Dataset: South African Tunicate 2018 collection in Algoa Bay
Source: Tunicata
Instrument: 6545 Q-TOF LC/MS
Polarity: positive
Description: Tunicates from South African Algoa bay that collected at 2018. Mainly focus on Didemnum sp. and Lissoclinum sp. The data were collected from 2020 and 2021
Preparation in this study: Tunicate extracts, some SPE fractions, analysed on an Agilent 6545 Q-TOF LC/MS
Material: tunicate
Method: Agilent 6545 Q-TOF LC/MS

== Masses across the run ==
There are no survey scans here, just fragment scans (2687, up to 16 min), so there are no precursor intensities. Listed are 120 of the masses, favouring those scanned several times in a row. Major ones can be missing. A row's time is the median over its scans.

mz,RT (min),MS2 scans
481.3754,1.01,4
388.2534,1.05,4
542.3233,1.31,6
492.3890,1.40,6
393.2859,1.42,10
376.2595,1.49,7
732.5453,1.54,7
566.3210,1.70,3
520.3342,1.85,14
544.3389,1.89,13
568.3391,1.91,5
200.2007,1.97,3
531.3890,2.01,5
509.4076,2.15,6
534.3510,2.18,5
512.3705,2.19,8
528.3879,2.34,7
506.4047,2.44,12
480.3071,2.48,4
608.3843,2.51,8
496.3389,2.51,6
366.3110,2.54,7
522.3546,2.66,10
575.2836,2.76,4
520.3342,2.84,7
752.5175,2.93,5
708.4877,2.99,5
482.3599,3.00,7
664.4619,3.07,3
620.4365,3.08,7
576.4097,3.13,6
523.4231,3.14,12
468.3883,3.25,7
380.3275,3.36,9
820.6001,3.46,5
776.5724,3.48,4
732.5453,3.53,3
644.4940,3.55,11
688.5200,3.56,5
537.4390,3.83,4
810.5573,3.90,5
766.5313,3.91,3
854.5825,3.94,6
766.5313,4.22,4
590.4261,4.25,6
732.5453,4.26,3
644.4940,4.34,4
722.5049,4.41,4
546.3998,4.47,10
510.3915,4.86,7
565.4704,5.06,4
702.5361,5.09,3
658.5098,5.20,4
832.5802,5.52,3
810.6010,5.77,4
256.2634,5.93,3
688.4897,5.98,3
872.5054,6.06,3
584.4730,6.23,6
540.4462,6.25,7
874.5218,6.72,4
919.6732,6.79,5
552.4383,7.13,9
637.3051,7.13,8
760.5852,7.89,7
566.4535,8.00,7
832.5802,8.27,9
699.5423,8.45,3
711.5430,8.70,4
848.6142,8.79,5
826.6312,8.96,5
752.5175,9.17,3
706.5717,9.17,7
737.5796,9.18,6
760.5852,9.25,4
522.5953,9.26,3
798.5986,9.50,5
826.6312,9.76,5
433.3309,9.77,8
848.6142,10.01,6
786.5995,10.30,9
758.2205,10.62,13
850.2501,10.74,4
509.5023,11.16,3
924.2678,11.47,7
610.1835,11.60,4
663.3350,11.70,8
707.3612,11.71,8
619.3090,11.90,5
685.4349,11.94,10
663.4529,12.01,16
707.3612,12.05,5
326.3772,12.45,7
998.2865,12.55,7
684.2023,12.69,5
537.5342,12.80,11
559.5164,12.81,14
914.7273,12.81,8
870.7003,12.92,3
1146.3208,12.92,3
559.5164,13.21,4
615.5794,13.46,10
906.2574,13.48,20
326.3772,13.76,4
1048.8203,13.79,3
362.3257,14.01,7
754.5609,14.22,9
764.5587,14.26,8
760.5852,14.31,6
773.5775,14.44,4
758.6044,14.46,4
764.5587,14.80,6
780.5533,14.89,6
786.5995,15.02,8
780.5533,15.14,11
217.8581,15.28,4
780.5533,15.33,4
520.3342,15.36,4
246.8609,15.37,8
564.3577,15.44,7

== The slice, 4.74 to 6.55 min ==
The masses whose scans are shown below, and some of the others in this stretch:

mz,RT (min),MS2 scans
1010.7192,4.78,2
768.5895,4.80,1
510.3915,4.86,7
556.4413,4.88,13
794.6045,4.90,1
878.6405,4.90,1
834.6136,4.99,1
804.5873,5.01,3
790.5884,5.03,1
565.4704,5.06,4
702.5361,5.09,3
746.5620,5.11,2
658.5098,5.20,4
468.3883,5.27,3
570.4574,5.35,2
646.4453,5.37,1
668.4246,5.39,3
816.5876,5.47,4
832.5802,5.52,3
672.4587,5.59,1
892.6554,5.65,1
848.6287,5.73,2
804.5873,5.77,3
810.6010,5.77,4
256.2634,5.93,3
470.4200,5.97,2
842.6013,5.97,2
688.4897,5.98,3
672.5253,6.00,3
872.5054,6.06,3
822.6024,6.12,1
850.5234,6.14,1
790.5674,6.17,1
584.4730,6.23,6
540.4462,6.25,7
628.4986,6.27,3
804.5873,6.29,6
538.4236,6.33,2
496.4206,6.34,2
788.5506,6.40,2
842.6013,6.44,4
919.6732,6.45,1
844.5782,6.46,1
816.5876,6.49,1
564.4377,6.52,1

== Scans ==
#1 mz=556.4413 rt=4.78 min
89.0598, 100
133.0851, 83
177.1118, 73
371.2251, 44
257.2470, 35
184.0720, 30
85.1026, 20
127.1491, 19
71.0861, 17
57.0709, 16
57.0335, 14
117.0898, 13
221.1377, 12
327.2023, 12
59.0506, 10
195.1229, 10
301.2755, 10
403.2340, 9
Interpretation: Formula C28H58O9 ([M+NH4]+), rings plus double bonds: 0. No structure assigned.
Assigned peaks:
  57.0335 C3H5O+
  71.0861 C5H11+
  89.0598 C4H9O2+
  133.0851 C6H13O3+
  177.1118 C8H17O4+
  195.1229 C8H19O5+
  221.1377 C10H21O5+
  257.2470 C16H33O2+
  301.2755 C21H35N+•
  327.2023 C14H31O8+

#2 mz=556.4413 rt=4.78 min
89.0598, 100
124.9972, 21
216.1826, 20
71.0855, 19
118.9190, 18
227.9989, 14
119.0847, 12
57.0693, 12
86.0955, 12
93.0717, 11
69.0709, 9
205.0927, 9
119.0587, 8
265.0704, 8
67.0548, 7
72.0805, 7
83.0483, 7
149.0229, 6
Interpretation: Likely formula C28H58O9 ([M+NH4]+, ion C28H62NO9+). Estimated probability 1.00.
Chance of each structure for C28H58O9 [M+NH4]+:
  Octaethylene glycol monododecyl ether, CCCCCCCCCCCCOCCOCCOCCOCCOCCOCCOCCOCCO 45%
  CCCCCCCOCCOCCOCCOCCOCCOCCOCCOCCOCCCCC 8%
  CCCCCCOCCOCCOCCOCCOCCOCCOCCOCCOCCCCCC 4%
  not listed 43%
Assigned peaks:
  57.0693 C4H9+
  67.0548 C5H7+
  71.0855 C5H11+
  83.0483 C5H7O+
  89.0598 C4H9O2+
  119.0847 C9H11+
  149.0229 C8H5O3+

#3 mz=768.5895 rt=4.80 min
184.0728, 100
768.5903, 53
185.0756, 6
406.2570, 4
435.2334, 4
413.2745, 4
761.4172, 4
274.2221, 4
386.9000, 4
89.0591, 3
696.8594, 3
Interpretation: ether phosphatidylcholine; PC O-36:4; C44H82NO7P; [M+H]+.

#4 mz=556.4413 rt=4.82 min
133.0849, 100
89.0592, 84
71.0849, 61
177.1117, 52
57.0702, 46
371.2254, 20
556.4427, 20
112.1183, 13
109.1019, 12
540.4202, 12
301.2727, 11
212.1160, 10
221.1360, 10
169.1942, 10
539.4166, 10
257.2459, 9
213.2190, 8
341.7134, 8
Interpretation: Likely formula C28H58O9 ([M+NH4]+, ion C28H62NO9+). Estimated probability 1.00.
Chance of each structure for C28H58O9 [M+NH4]+:
  Octaethylene glycol monododecyl ether, CCCCCCCCCCCCOCCOCCOCCOCCOCCOCCOCCOCCO 50%
  CCCCCCOCCOCCOCCOCCOCCOCCOCCOCCOCCCCCC 5%
  not listed 45%
Assigned peaks:
  57.0702 C4H9+
  71.0849 C5H11+
  89.0592 C4H9O2+
  109.1019 C8H13+
  133.0849 C6H13O3+
  169.1942 C12H25+
  177.1117 C8H17O4+
  257.2459 C16H33O2+
  301.2727 C18H37O3+
  371.2254 C16H35O9+ (loss of C12H27N)
  539.4166 C28H59O9+ (loss of NH3)
  556.4427 C28H62NO9+ (precursor)

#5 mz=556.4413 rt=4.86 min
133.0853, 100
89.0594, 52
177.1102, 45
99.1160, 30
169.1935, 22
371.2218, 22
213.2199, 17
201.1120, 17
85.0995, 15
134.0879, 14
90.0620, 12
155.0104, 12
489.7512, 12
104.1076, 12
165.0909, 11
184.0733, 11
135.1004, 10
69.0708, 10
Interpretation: Likely formula C28H58O9 ([M+NH4]+, ion C28H62NO9+). Estimated probability 1.00. Class: Organooxygen compounds.
Chance of each structure for C28H58O9 [M+NH4]+:
  Octaethylene glycol monododecyl ether, CCCCCCCCCCCCOCCOCCOCCOCCOCCOCCOCCOCCO 50%
  CCCCCCOCCOCCOCCOCCOCCOCCOCCOCCOCCCCCC 4%
  CCCCCCCOCCOCCOCCOCCOCCOCCOCCOCCOCCCCC 3%
  not listed 43%
Assigned peaks:
  69.0708 C5H9+
  89.0594 C4H9O2+
  99.1160 C7H15+
  133.0853 C6H13O3+
  165.0909 C10H13O2+
  201.1120 C10H17O4+

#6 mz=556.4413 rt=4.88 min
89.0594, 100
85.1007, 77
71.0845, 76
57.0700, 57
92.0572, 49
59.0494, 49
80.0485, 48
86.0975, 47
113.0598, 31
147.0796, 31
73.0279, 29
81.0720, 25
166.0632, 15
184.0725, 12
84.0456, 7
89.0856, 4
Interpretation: Composition C28H62NO9+; not identified further. Estimated probability 0.95.
Assigned peaks:
  57.0700 C4H9+
  59.0494 C3H7O+
  73.0279 C3H5O2+
  85.1007 C6H13+
  89.0594 C4H9O2+
  113.0598 C6H9O2+
  147.0796 C10H11O+
  166.0632 C9H10O3+•

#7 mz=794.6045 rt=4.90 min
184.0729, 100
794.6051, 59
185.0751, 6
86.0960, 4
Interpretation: Level 3: PC O-38:5 | C46H84NO7P | [M+H]+.

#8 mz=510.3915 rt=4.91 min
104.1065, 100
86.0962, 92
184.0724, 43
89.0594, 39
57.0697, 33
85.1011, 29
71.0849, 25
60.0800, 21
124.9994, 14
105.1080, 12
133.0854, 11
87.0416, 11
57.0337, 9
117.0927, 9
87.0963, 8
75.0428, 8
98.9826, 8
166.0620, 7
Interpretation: C26H56NO6P, [M+H]+: LPC O-18:0 or an isomer (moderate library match).
Assigned peaks:
  57.0697 C4H9+
  60.0800 C3H10N+
  71.0849 C5H11+
  85.1011 C6H13+
  86.0962 C5H12N+
  104.1065 C5H14NO+
  124.9994 C2H6O4P+

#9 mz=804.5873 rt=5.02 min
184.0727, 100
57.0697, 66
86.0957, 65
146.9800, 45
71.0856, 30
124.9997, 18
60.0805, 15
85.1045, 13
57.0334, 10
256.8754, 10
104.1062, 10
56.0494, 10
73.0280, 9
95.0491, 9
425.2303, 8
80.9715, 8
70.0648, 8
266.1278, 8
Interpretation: Best ion formula, uncertain: C45H84NNaO7P+. Estimated probability 0.59.
Assigned peaks:
  56.0494 C3H6N+
  57.0334 C3H5O+
  57.0697 C4H9+
  60.0805 C3H10N+
  70.0648 C4H8N+
  71.0856 C5H11+
  73.0280 C3H5O2+
  86.0957 C5H12N+
  95.0491 C6H7O+
  104.1062 C5H14NO+

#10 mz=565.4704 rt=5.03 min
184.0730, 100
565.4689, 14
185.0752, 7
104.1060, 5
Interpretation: Best ion formula, uncertain: C30H66N2O5P+. This scan alone may not settle the call. Estimated probability 0.71.
Assigned peaks:
  104.1060 C5H14NO+
  565.4689 C30H66N2O5P+ (precursor)

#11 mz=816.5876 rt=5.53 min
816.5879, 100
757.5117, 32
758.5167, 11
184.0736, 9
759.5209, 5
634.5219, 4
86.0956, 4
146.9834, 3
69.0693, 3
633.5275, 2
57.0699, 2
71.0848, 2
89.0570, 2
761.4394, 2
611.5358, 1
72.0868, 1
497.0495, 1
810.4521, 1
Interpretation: Best ion formula, uncertain: C46H84NNaO7P+. Estimated probability 0.66. Class: Glycerophospholipids.
Assigned peaks:
  57.0699 C4H9+
  69.0693 C5H9+
  71.0848 C5H11+
  86.0956 C5H12N+
  146.9834 C4H4O4P+
  611.5358 C39H72NaO3+
  757.5117 C43H75NaO7P+ (loss of C3H9N)
  816.5879 C46H84NNaO7P+ (precursor)

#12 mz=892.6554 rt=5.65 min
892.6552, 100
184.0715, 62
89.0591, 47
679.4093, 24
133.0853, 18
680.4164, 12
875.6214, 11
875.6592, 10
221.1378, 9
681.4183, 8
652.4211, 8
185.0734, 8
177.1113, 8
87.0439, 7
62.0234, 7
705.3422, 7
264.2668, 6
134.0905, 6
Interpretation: By mass alone: 89.0591 C4H9O2+, 87.0439 C4H7O2+. Often a marker: 89.0591 (polyethylene glycol unit); isomers are possible.

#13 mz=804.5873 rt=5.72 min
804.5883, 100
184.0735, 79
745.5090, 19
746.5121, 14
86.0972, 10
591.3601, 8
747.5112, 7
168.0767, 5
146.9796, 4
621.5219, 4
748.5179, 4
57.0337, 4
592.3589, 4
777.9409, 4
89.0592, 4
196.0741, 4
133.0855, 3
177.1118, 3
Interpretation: Best ion formula, uncertain: C45H84NNaO7P+. Estimated probability 0.81.
Assigned peaks:
  57.0337 C3H5O+
  86.0972 C5H12N+
  746.5121 C41H74NNaO7P+ (loss of C4H10)
  804.5883 C45H84NNaO7P+ (precursor)

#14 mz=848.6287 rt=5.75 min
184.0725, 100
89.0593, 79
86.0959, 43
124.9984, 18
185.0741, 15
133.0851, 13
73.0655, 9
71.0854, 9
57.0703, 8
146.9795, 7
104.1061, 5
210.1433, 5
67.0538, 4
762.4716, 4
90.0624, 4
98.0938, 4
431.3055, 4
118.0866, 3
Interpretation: By mass alone: 104.1061 C5H14NO+, 89.0593 C4H9O2+, 86.0959 C5H12N+, 73.0655 C4H9O+, 71.0854 C5H11+, 57.0703 C4H9+. Often a marker: 89.0593 (polyethylene glycol unit); isomers are possible.

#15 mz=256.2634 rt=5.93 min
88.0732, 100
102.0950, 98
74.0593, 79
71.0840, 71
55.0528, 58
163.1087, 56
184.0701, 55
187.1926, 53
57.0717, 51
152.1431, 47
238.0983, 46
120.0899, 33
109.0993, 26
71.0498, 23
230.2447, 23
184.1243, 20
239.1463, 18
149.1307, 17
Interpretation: By mass alone: 74.0593 C3H8NO+, 71.0498 C4H7O+.

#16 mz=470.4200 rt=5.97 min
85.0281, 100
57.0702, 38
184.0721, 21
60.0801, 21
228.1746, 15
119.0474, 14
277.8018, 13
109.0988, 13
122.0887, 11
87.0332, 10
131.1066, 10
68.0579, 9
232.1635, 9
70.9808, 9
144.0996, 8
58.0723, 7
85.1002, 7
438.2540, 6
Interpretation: Likely the lipid CAR 21:0 (C28H55NO4, [M+H]+). Estimated probability 0.74.
Assigned peaks:
  57.0702 C4H9+
  60.0801 C3H10N+
  85.0281 C4H5O2+
  85.1002 C6H13+
  131.1066 C7H15O2+
  228.1746 C16H22N+

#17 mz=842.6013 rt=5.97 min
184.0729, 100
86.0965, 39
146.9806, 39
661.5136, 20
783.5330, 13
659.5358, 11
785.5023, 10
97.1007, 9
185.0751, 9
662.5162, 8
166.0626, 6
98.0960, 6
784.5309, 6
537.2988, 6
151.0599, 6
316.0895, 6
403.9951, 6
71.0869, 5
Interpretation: Best ion formula, uncertain: C48H86NNaO7P+. Estimated probability 0.51.
Assigned peaks:
  86.0965 C5H12N+
  97.1007 C7H13+
  98.0960 C6H12N+
  537.2988 C29H46O7P+
  783.5330 C45H77NaO7P+ (loss of C3H9N)

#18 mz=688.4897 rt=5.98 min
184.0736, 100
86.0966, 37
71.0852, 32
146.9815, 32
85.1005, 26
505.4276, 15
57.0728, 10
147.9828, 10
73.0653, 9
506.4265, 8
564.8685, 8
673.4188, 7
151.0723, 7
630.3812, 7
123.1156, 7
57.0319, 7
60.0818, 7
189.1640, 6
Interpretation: Likely formula C37H70NO8P ([M+H]+, ion C37H71NO8P+). Estimated probability 0.81.
Assigned peaks:
  71.0852 C5H11+
  73.0653 C4H9O+
  85.1005 C6H13+
  86.0966 C5H12N+
  189.1640 C14H21+

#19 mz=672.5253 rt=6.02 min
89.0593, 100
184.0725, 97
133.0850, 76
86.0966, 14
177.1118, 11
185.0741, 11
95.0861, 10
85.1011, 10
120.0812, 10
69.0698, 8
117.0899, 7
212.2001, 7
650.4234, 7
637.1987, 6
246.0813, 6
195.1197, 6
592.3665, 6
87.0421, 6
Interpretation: By mass alone: 120.0812 C8H10N+, 95.0861 C7H11+, 89.0593 C4H9O2+, 86.0966 C5H12N+, 85.1011 C6H13+, 69.0698 C5H9+. Often a marker: 89.0593 (polyethylene glycol unit); isomers are possible.

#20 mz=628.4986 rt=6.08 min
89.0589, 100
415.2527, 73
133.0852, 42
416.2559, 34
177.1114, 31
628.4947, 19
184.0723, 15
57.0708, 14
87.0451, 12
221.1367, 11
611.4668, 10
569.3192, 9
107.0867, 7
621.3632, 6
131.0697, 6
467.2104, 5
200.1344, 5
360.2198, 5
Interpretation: Likely formula C32H66O10 ([M+NH4]+, ion C32H70NO10+). Estimated probability 0.75. Class: Organooxygen compounds.
Chance of each structure for C32H66O10 [M+NH4]+:
  CCCCCCCCCCCCCCOCCOCCOCCOCCOCCOCCOCCOCCOCCO 28%
  CCCCCCCCCCCCC(C)OCCOCCOCCOCCOCCOCCOCCOCCOCCO (in silico) 4%
  not listed 68%
Assigned peaks:
  57.0708 C4H9+
  89.0589 C4H9O2+
  131.0697 C6H11O3+
  133.0852 C6H13O3+
  177.1114 C8H17O4+
  415.2527 C18H39O10+
  628.4947 C32H70NO10+ (precursor)

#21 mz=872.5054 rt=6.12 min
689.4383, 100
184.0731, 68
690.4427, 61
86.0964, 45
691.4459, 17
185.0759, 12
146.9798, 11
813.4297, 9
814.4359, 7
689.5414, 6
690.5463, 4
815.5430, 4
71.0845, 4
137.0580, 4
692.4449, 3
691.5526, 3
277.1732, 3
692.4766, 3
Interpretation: Best ion formula, uncertain: C46H76NNaO11P+. Estimated probability 0.65.
Assigned peaks:
  86.0964 C5H12N+
  146.9798 C3HNO6+•
  813.4297 C43H67NaO11P+ (loss of C3H9N)

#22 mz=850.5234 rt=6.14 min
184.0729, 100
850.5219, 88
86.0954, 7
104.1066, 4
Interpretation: Best ion formula, uncertain: C46H77NO11P+. Estimated probability 0.82.
Assigned peaks:
  86.0954 C5H12N+
  850.5219 C46H77NO11P+ (precursor)

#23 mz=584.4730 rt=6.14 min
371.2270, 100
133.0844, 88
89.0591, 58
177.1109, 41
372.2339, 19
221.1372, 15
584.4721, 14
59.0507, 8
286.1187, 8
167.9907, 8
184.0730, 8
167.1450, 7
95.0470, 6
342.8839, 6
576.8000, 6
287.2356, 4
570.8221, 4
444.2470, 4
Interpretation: [M+NH4]+ of C30H62O9; a weak lead is CCCCCCCCCCCCCCOCCOCCOCCOCCOCCOCCOCCOCCO or something close to it. Estimated probability 0.55. Class: Organooxygen compounds. This scan alone may not settle the call.
Assigned peaks:
  89.0591 C4H9O2+
  221.1372 C10H21O5+
  287.2356 C20H31O+
  371.2270 C16H35O9+
  584.4721 C30H66NO9+ (precursor)

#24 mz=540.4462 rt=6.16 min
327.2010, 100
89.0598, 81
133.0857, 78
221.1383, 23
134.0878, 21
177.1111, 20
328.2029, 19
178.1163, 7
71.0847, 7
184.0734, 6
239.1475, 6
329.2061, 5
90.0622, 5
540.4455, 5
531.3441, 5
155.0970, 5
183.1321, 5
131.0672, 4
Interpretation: [M+NH4]+ of C28H58O8; a weak lead is CCCCCCCCCCCCCCOCCOCCOCCOCCOCCOCCOCCO or something close to it. Estimated probability 0.57.
Assigned peaks:
  71.0847 C5H11+
  239.1475 C10H23O6+
  327.2010 C14H31O8+
  540.4455 C28H62NO8+ (precursor)

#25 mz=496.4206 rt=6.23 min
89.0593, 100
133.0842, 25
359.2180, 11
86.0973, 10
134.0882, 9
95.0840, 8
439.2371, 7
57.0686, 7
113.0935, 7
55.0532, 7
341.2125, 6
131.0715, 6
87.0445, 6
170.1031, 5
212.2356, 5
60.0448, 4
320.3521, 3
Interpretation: Best ion formula, uncertain: C26H58NO7+. Estimated probability 0.55.
Chance of each structure for C26H54O7 [M+NH4]+:
  3,6,9,12,15,18-Hexaoxadotriacontan-1-ol, CCCCCCCCCCCCCCOCCOCCOCCOCCOCCOCCO 14%
  not listed 86%
Assigned peaks:
  55.0532 C4H7+
  87.0445 C4H7O2+

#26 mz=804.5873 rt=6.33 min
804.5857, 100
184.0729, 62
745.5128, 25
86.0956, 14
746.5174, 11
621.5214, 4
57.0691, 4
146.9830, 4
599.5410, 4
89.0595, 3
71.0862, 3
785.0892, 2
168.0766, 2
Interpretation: Best ion formula, uncertain: C45H84NNaO7P+. Estimated probability 0.81.
Assigned peaks:
  57.0691 C4H9+
  71.0862 C5H11+
  86.0956 C5H12N+
  599.5410 C40H71O3+
  745.5128 C42H75NaO7P+ (loss of C3H9N)
  804.5857 C45H84NNaO7P+ (precursor)

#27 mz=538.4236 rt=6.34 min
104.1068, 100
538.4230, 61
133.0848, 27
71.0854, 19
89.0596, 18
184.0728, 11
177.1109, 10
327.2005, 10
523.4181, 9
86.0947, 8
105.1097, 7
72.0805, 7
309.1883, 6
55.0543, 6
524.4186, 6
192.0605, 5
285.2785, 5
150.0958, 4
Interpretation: Likely formula C28H60NO6P ([M+H]+, ion C28H61NO6P+). Estimated probability 0.88.
Chance of each structure for C28H60NO6P [M+H]+:
  CC(C)CCCC(C)CCCC(C)CCCC(C)CCC(OP(=O)([O-])OCC[N+](C)(C)C)C(O)CO 6%
  CCCCCCCCCCCCCCCCCCOCC(COP(=O)([O-])OCC[N+](C)(C)C)OCC 5%
  CC(C)CCCC(C)CCCC(C)CCCC(C)CCOCC(O)COP(=O)([O-])OCC[N+](C)(C)C (in silico) 3%
  not listed 86%
Assigned peaks:
  55.0543 C4H7+
  71.0854 C5H11+
  72.0805 C4H10N+
  104.1068 C5H14NO+
  285.2785 C18H37O2+
  538.4230 C28H61NO6P+ (precursor)

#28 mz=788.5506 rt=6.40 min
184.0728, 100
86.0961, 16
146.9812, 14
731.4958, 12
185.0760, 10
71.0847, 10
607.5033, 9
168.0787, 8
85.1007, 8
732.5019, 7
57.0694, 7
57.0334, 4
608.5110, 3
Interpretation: By mass alone: 86.0961 C5H12N+, 85.1007 C6H13+, 71.0847 C5H11+, 57.0694 C4H9+.

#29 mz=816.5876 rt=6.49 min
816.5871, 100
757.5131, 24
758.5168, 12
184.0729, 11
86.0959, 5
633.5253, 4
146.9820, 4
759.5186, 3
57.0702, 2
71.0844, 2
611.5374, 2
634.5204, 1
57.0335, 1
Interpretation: Best ion formula, uncertain: C46H84NNaO7P+. Estimated probability 0.66.
Assigned peaks:
  57.0335 C3H5O+
  57.0702 C4H9+
  86.0959 C5H12N+
  146.9820 C2H5NaO4P+
  633.5253 C43H69O3+
  757.5131 C43H75NaO7P+ (loss of C3H9N)
  816.5871 C46H84NNaO7P+ (precursor)

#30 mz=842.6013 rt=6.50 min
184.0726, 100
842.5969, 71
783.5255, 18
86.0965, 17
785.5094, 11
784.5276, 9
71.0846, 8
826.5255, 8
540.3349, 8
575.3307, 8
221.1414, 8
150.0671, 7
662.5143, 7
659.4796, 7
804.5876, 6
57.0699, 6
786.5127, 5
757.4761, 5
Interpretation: Precursor loses C3H9N to 783.5255. By mass alone: 86.0965 C5H12N+, 71.0846 C5H11+, 57.0699 C4H9+.

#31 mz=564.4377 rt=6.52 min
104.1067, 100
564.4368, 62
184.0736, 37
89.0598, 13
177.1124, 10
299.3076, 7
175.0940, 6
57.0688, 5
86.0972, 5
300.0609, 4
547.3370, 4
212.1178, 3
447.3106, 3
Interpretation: Likely formula C30H62NO6P ([M+H]+, ion C30H63NO6P+). Estimated probability 0.90.
Assigned peaks:
  86.0972 C5H12N+
  104.1067 C5H14NO+
  564.4368 C30H63NO6P+ (precursor)

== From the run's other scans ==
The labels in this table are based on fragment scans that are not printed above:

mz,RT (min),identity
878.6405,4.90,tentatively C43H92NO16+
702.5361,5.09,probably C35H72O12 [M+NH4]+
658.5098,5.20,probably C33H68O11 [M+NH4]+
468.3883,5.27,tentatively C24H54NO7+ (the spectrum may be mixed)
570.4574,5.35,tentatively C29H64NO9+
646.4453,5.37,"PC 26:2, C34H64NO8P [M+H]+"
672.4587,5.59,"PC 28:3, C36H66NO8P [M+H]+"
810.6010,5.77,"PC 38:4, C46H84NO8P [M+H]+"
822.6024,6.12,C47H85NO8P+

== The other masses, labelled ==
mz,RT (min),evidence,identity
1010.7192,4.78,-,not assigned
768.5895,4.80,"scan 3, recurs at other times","PC O-36:4, C44H82NO7P [M+H]+ (perhaps background, or a peak's tail)"
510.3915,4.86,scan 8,"tentatively LPC O-18:0 or an isomer, C26H56NO6P [M+H]+"
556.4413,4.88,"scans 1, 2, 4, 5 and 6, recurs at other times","probably C28H58O9 [M+NH4]+ (perhaps background, or a peak's tail)"
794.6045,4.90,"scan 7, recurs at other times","PC O-38:5, C46H84NO7P [M+H]+ (perhaps background, or a peak's tail)"
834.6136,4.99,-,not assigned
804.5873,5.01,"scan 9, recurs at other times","tentatively C45H84NNaO7P+ (perhaps background, or a peak's tail)"
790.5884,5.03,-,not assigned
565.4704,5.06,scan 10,tentatively C30H66N2O5P+
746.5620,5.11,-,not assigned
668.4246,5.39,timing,probably [M+Na]+ of the molecule that gives 646.4453 (PC 26:2)
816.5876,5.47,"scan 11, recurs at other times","tentatively C46H84NNaO7P+ (perhaps background, or a peak's tail)"
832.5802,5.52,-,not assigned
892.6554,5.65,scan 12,not assigned
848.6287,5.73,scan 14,not assigned
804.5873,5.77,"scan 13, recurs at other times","tentatively C45H84NNaO7P+ (perhaps background, or a peak's tail)"
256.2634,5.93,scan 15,not assigned
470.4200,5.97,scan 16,"likely CAR 21:0, C28H55NO4 [M+H]+"
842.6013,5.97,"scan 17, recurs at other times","tentatively C48H86NNaO7P+ (perhaps background, or a peak's tail)"
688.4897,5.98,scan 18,probably C37H70NO8P [M+H]+
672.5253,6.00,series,"probably an ethoxylated polymer, one of a series 44.026 Da apart in neutral mass"
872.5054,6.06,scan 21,tentatively C46H76NNaO11P+
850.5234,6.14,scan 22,tentatively C46H77NO11P+
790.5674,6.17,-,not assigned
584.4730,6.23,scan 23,"tentatively CCCCCCCCCCCCCCOCCOCCOCCOCCOCCOCCOCCOCCO or an isomer, C30H62O9 [M+NH4]+, usually a lab contaminant"
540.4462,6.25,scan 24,"tentatively CCCCCCCCCCCCCCOCCOCCOCCOCCOCCOCCOCCO or an isomer, C28H58O8 [M+NH4]+, usually a lab contaminant"
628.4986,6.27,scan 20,"probably C32H66O10 [M+NH4]+, in a PEG-type series, so probably a contaminant"
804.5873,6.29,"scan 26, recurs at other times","tentatively C45H84NNaO7P+ (perhaps background, or a peak's tail)"
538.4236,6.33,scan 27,probably C28H60NO6P [M+H]+
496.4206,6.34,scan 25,"tentatively C26H58NO7+, in a PEG-type series, so probably a contaminant"
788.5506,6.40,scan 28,not assigned
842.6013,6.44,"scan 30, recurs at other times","not assigned (perhaps background, or a peak's tail)"
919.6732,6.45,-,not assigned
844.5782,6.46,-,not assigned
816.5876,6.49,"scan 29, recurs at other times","tentatively C46H84NNaO7P+ (perhaps background, or a peak's tail)"
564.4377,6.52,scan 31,probably C30H62NO6P [M+H]+

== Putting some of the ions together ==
- At 5.37 min, 2 masses probably come from one molecule, PC 26:2 (C34H64NO8P): 646.4453 [M+H]+ and 668.4246 [M+Na]+.